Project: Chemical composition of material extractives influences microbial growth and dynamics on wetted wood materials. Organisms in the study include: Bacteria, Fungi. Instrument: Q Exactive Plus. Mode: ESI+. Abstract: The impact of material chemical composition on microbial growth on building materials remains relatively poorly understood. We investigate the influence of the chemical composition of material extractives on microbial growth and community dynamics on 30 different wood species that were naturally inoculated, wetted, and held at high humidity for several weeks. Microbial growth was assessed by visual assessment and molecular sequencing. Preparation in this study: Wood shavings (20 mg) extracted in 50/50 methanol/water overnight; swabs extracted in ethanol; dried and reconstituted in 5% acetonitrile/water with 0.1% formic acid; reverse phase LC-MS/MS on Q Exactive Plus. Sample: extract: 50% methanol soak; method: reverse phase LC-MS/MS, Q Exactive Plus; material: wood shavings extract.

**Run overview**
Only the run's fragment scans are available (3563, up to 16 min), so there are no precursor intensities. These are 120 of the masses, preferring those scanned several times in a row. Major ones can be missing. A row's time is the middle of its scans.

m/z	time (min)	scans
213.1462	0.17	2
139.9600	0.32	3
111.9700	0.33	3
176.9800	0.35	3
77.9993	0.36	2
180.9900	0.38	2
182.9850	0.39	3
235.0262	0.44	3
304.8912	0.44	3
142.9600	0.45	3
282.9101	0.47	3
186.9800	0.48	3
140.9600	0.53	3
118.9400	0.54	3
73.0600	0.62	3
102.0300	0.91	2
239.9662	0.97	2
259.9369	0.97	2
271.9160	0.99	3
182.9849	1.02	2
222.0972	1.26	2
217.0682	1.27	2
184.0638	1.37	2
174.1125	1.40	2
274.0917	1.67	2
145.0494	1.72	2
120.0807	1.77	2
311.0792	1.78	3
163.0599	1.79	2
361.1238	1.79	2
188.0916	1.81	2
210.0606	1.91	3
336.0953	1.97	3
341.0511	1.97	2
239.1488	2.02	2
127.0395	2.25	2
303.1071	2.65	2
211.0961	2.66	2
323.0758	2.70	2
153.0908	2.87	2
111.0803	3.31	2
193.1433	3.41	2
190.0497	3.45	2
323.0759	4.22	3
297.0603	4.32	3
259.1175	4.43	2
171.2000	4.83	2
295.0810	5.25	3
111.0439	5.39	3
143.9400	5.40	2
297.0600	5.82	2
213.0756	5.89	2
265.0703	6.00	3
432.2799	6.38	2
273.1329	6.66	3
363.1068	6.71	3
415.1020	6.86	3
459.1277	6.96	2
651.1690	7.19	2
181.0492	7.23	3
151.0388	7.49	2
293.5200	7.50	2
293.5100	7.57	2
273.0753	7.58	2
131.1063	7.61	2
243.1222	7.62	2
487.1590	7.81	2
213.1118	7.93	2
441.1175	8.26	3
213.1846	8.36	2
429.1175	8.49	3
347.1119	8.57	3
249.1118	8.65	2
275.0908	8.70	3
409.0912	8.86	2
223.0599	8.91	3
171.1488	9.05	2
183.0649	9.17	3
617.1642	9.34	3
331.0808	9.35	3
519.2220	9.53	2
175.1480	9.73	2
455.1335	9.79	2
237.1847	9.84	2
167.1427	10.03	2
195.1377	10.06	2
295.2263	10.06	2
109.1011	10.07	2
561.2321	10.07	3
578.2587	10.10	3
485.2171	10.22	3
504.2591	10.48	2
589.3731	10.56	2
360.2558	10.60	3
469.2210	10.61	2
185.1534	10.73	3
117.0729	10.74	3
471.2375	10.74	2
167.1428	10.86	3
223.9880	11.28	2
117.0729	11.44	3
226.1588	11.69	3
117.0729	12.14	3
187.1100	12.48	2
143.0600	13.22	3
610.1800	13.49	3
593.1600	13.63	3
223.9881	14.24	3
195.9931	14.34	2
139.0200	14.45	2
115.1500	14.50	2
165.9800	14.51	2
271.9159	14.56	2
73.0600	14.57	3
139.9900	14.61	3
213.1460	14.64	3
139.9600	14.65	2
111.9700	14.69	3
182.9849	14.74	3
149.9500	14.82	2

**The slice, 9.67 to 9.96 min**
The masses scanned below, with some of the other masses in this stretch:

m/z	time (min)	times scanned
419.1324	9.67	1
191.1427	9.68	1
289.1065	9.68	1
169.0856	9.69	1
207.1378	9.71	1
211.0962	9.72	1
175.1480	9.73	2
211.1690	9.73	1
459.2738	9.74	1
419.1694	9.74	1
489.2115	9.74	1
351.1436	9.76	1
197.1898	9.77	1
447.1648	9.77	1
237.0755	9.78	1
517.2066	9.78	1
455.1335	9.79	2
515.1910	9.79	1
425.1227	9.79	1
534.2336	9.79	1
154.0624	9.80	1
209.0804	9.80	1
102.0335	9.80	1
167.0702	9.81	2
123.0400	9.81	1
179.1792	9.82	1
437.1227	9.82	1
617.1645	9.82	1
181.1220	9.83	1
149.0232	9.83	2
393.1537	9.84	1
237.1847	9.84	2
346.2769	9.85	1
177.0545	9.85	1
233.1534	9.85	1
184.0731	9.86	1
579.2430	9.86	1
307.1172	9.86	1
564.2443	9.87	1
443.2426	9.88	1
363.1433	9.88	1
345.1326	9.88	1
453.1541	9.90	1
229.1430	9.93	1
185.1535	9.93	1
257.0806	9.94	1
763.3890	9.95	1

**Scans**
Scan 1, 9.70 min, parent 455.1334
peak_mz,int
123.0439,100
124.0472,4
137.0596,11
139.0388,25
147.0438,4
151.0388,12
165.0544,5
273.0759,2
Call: Assigned product ions: 139.0388 C7H7O3+, 123.0439 C7H7O2+. Composition C24H23O9+; not identified further. Estimated probability 1.00.

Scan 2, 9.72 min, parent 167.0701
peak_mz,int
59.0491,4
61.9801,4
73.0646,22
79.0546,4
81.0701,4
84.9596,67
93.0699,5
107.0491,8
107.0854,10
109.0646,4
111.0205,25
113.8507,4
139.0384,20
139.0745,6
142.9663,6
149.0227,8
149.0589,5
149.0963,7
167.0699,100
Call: Fragment formulas: 139.0384 C7H7O3+, 107.0491 C7H7O+. Ion formula probably C9H11O3+. Possibly formed in the source.

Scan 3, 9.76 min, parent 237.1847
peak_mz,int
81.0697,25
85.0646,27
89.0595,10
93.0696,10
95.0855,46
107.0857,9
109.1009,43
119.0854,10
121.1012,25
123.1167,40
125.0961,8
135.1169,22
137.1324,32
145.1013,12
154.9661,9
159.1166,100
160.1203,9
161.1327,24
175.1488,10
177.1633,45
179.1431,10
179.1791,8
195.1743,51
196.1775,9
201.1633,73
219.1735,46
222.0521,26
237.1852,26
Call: Fragments: 201.1633 C15H21+, 195.1743 C13H23O+, 159.1166 C12H15+. Composition C15H25O2+; not identified further. Estimated probability 1.00.

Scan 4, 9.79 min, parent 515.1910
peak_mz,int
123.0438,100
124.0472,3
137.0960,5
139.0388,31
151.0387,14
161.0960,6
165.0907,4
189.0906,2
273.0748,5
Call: Fragments: 273.0748 C15H13O5+, 161.0960 C11H13O+, 151.0387 C8H7O3+, 139.0388 C7H7O3+, 137.0960 C9H13O+, 123.0438 C7H7O2+. Ion formula probably C27H31O10+. Estimated probability 0.69.

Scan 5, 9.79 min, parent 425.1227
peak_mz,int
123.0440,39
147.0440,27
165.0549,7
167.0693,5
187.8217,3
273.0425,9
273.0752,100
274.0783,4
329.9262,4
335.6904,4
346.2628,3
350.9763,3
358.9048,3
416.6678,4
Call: Fragments: 273.0752 C15H13O5+, 167.0693 C9H11O3+, 165.0549 C9H9O3+, 147.0440 C9H7O2+, 123.0440 C7H7O2+. C23H21O8+; most likely C23H20O8 as [M+H]+. No structure assigned. Estimated probability 0.91.
Ranked candidates for C23H20O8 [M+H]+:
- Oc1cc(O)cc(C=Cc2c(O)cc(O)c3c2OC(c2ccc(O)c(O)c2)C(O)C3)c1, p=0.12
- something else, p=0.88

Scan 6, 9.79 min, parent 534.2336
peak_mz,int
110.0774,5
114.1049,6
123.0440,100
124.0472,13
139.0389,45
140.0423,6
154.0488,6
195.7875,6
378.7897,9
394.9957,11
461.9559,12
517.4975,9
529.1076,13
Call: Ion formula probably C27H36NO10+. Another ion of the same compound would help confirm this. Estimated probability 0.69.

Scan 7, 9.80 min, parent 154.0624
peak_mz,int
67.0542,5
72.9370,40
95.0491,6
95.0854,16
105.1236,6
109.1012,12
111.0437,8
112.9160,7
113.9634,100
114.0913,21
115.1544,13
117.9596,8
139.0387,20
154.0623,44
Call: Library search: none. No formula scored well. Fragments with one fitting formula: 95.0491 C6H7O+.

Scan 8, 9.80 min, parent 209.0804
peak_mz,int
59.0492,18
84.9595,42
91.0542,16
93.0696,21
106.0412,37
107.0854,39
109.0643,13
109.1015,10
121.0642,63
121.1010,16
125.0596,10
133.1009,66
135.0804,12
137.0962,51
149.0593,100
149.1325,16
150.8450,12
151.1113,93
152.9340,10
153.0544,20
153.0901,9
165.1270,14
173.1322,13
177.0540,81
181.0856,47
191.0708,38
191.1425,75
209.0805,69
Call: Fragment formulas: 177.0540 C10H9O3+, 149.0593 C9H9O2+, 121.0642 C8H9O+. Composition C11H13O4+; not identified further. Possibly formed in the source. Estimated probability 1.00.

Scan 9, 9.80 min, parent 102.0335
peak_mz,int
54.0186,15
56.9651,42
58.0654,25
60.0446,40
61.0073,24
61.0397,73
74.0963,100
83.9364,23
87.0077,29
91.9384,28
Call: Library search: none. No formula scored well.

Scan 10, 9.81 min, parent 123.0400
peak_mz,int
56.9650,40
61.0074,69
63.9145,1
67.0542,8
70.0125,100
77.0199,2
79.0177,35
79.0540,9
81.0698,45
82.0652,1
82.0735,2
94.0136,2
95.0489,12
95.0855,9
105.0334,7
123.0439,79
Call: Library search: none. No formula scored well. Fragments with one fitting formula: 67.0542 C5H7+.

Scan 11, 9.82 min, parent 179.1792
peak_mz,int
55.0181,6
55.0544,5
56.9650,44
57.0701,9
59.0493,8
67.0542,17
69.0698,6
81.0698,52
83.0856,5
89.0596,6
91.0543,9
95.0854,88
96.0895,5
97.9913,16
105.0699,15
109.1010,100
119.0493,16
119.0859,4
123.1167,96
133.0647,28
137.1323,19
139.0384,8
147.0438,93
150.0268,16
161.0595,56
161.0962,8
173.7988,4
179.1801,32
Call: Assigned ions: 123.1167 C9H15+, 109.1010 C8H13+. Composition C13H23+; not identified further. Estimated probability 0.99.

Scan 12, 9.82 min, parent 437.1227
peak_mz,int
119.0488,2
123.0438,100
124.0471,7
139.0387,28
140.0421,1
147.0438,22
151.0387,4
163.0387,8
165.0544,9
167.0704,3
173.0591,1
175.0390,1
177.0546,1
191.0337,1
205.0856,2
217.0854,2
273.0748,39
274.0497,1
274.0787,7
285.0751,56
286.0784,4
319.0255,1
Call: Assigned ions: 285.0751 C16H13O5+, 123.0438 C7H7O2+. C24H21O8+; most likely C24H20O8 as [M+H]+. No structure assigned. Estimated probability 0.91.
Ranked candidates for C24H20O8 [M+H]+:
- O=C(C=Cc1ccc(O)cc1)OC1Cc2c(O)cc(O)cc2OC1c1ccc(O)c(O)c1 (in silico), p=0.20
- something else, p=0.80

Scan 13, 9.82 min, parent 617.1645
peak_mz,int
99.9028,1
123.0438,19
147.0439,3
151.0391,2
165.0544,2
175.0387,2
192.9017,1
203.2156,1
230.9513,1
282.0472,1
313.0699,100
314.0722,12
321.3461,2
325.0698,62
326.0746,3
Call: Assigned ions: 325.0698 C18H13O6+, 313.0699 C17H13O6+. Composition C33H29O12+; not identified further. Estimated probability 0.95.

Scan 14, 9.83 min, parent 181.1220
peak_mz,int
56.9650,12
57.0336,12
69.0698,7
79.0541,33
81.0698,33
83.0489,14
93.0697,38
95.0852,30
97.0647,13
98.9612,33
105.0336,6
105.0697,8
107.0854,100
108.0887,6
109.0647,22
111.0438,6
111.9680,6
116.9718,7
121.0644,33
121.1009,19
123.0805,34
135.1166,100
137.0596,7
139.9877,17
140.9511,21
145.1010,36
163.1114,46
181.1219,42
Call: Assigned ions: 163.1114 C11H15O+, 135.1166 C10H15+, 107.0854 C8H11+, 93.0697 C7H9+. Formula C11H16O2, ion [M+H]+. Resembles Dihydroactinidiolide (C1(C)(C)CCCC2(C)OC(=O)C=C12) but not peak for peak; possibly an isomer.

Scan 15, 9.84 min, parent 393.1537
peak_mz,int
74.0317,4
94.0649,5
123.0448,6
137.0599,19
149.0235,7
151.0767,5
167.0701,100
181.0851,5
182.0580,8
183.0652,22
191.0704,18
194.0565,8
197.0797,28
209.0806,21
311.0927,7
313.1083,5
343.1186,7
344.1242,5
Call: Fragments: 197.0797 C10H13O4+, 183.0652 C9H11O4+, 167.0701 C9H11O3+. C20H25O8+; most likely C20H24O8 as [M+H]+. No structure assigned. Estimated probability 0.90.
Ranked candidates for C20H24O8 [M+H]+:
- COc1cc2c(c(OC)c1OC)OCC(c1cc(O)c(OC)c(OC)c1O)C2, p=0.10
- something else, p=0.90

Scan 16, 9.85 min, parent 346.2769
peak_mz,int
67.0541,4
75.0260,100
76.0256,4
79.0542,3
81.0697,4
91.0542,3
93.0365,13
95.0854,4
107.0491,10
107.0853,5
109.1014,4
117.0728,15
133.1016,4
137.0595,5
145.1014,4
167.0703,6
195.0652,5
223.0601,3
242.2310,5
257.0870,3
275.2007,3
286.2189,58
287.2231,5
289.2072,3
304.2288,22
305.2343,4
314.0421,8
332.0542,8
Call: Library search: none. Candidate ion formulas, none certain: C19H40NO2S+ 0.13. Precursor loses C3H6 to 304.2288. Fragments with one fitting formula: 107.0491 C7H7O+.

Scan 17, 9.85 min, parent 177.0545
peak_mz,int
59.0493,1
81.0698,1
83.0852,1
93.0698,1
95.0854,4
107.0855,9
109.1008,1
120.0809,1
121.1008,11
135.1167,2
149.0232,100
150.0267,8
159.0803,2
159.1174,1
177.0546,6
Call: Composition C10H9O3+; not identified further. Estimated probability 0.96.

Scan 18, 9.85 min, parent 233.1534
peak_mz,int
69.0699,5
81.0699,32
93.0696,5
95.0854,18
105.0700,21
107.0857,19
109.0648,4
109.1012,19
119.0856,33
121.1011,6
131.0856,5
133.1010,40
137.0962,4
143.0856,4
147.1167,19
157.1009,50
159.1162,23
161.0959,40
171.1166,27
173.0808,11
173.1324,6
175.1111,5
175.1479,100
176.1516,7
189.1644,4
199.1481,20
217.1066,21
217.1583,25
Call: Assigned ions: 175.1479 C13H19+, 161.0959 C11H13O+, 157.1009 C12H13+, 133.1010 C10H13+, 119.0856 C9H11+, 81.0699 C6H9+. Composition C15H21O2+; not identified further. Estimated probability 0.99.

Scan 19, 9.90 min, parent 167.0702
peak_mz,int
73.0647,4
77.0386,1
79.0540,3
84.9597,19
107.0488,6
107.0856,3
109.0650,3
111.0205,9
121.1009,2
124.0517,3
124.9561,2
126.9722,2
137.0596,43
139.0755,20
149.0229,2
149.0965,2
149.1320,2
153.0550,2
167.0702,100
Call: Assigned ions: 139.0755 C8H11O2+, 137.0596 C8H9O2+, 107.0488 C7H7O+. C9H11O3+; most likely C9H10O3 as [M+H]+. No structure assigned. Estimated probability 0.87.

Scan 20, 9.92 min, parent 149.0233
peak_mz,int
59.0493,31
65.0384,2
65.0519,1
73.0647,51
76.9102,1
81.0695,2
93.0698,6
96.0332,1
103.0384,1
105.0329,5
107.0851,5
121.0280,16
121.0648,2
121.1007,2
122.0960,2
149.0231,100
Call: Ion formula probably C8H5O3+. This scan alone may not settle the call.

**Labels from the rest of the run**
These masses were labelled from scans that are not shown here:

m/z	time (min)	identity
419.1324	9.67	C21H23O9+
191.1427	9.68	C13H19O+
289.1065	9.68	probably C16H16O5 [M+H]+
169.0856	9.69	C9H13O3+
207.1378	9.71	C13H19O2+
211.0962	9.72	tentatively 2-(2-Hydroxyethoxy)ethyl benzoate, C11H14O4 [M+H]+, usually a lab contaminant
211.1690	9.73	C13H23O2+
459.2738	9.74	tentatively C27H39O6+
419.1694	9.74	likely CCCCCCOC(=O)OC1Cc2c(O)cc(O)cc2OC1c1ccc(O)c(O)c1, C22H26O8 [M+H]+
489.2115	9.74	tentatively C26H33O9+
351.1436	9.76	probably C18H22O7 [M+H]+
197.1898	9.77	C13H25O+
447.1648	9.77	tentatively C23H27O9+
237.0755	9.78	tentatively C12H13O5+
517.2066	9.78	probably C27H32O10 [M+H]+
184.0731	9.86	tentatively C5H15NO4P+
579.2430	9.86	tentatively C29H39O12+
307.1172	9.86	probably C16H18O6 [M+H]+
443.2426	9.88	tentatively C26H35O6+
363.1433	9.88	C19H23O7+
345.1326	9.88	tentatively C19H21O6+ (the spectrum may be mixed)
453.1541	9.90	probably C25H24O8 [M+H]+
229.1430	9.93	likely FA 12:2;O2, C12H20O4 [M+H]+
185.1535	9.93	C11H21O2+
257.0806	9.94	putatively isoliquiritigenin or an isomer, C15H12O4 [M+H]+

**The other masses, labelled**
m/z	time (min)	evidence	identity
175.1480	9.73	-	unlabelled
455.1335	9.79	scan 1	C24H23O9+
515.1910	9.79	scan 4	tentatively C27H31O10+
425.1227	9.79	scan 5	probably C23H20O8 [M+H]+
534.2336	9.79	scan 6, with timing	probably [M+NH4]+ of the molecule that gives 517.2066 (C27H32O10)
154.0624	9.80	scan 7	unlabelled
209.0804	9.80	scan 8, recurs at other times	C11H13O4+ (perhaps background, or a peak's tail)
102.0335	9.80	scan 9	unlabelled
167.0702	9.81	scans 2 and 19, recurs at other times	probably C9H10O3 [M+H]+ (perhaps background, or a peak's tail)
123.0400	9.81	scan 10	unlabelled
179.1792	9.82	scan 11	C13H23+
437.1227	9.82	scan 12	probably C24H20O8 [M+H]+
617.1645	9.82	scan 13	C33H29O12+
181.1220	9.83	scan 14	tentatively Dihydroactinidiolide or an isomer, C11H16O2 [M+H]+
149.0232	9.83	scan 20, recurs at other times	tentatively C8H5O3+ (perhaps background, or a peak's tail)
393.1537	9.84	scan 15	probably C20H24O8 [M+H]+
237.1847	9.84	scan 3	C15H25O2+
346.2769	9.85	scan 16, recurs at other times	unlabelled (perhaps background, or a peak's tail)
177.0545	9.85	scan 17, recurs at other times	C10H9O3+ (perhaps background, or a peak's tail)
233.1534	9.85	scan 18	C15H21O2+
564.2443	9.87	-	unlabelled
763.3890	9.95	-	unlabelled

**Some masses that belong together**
- At 9.78 min, 2 masses probably come from one molecule, C27H32O10: 517.2066 [M+H]+ and 534.2336 [M+NH4]+.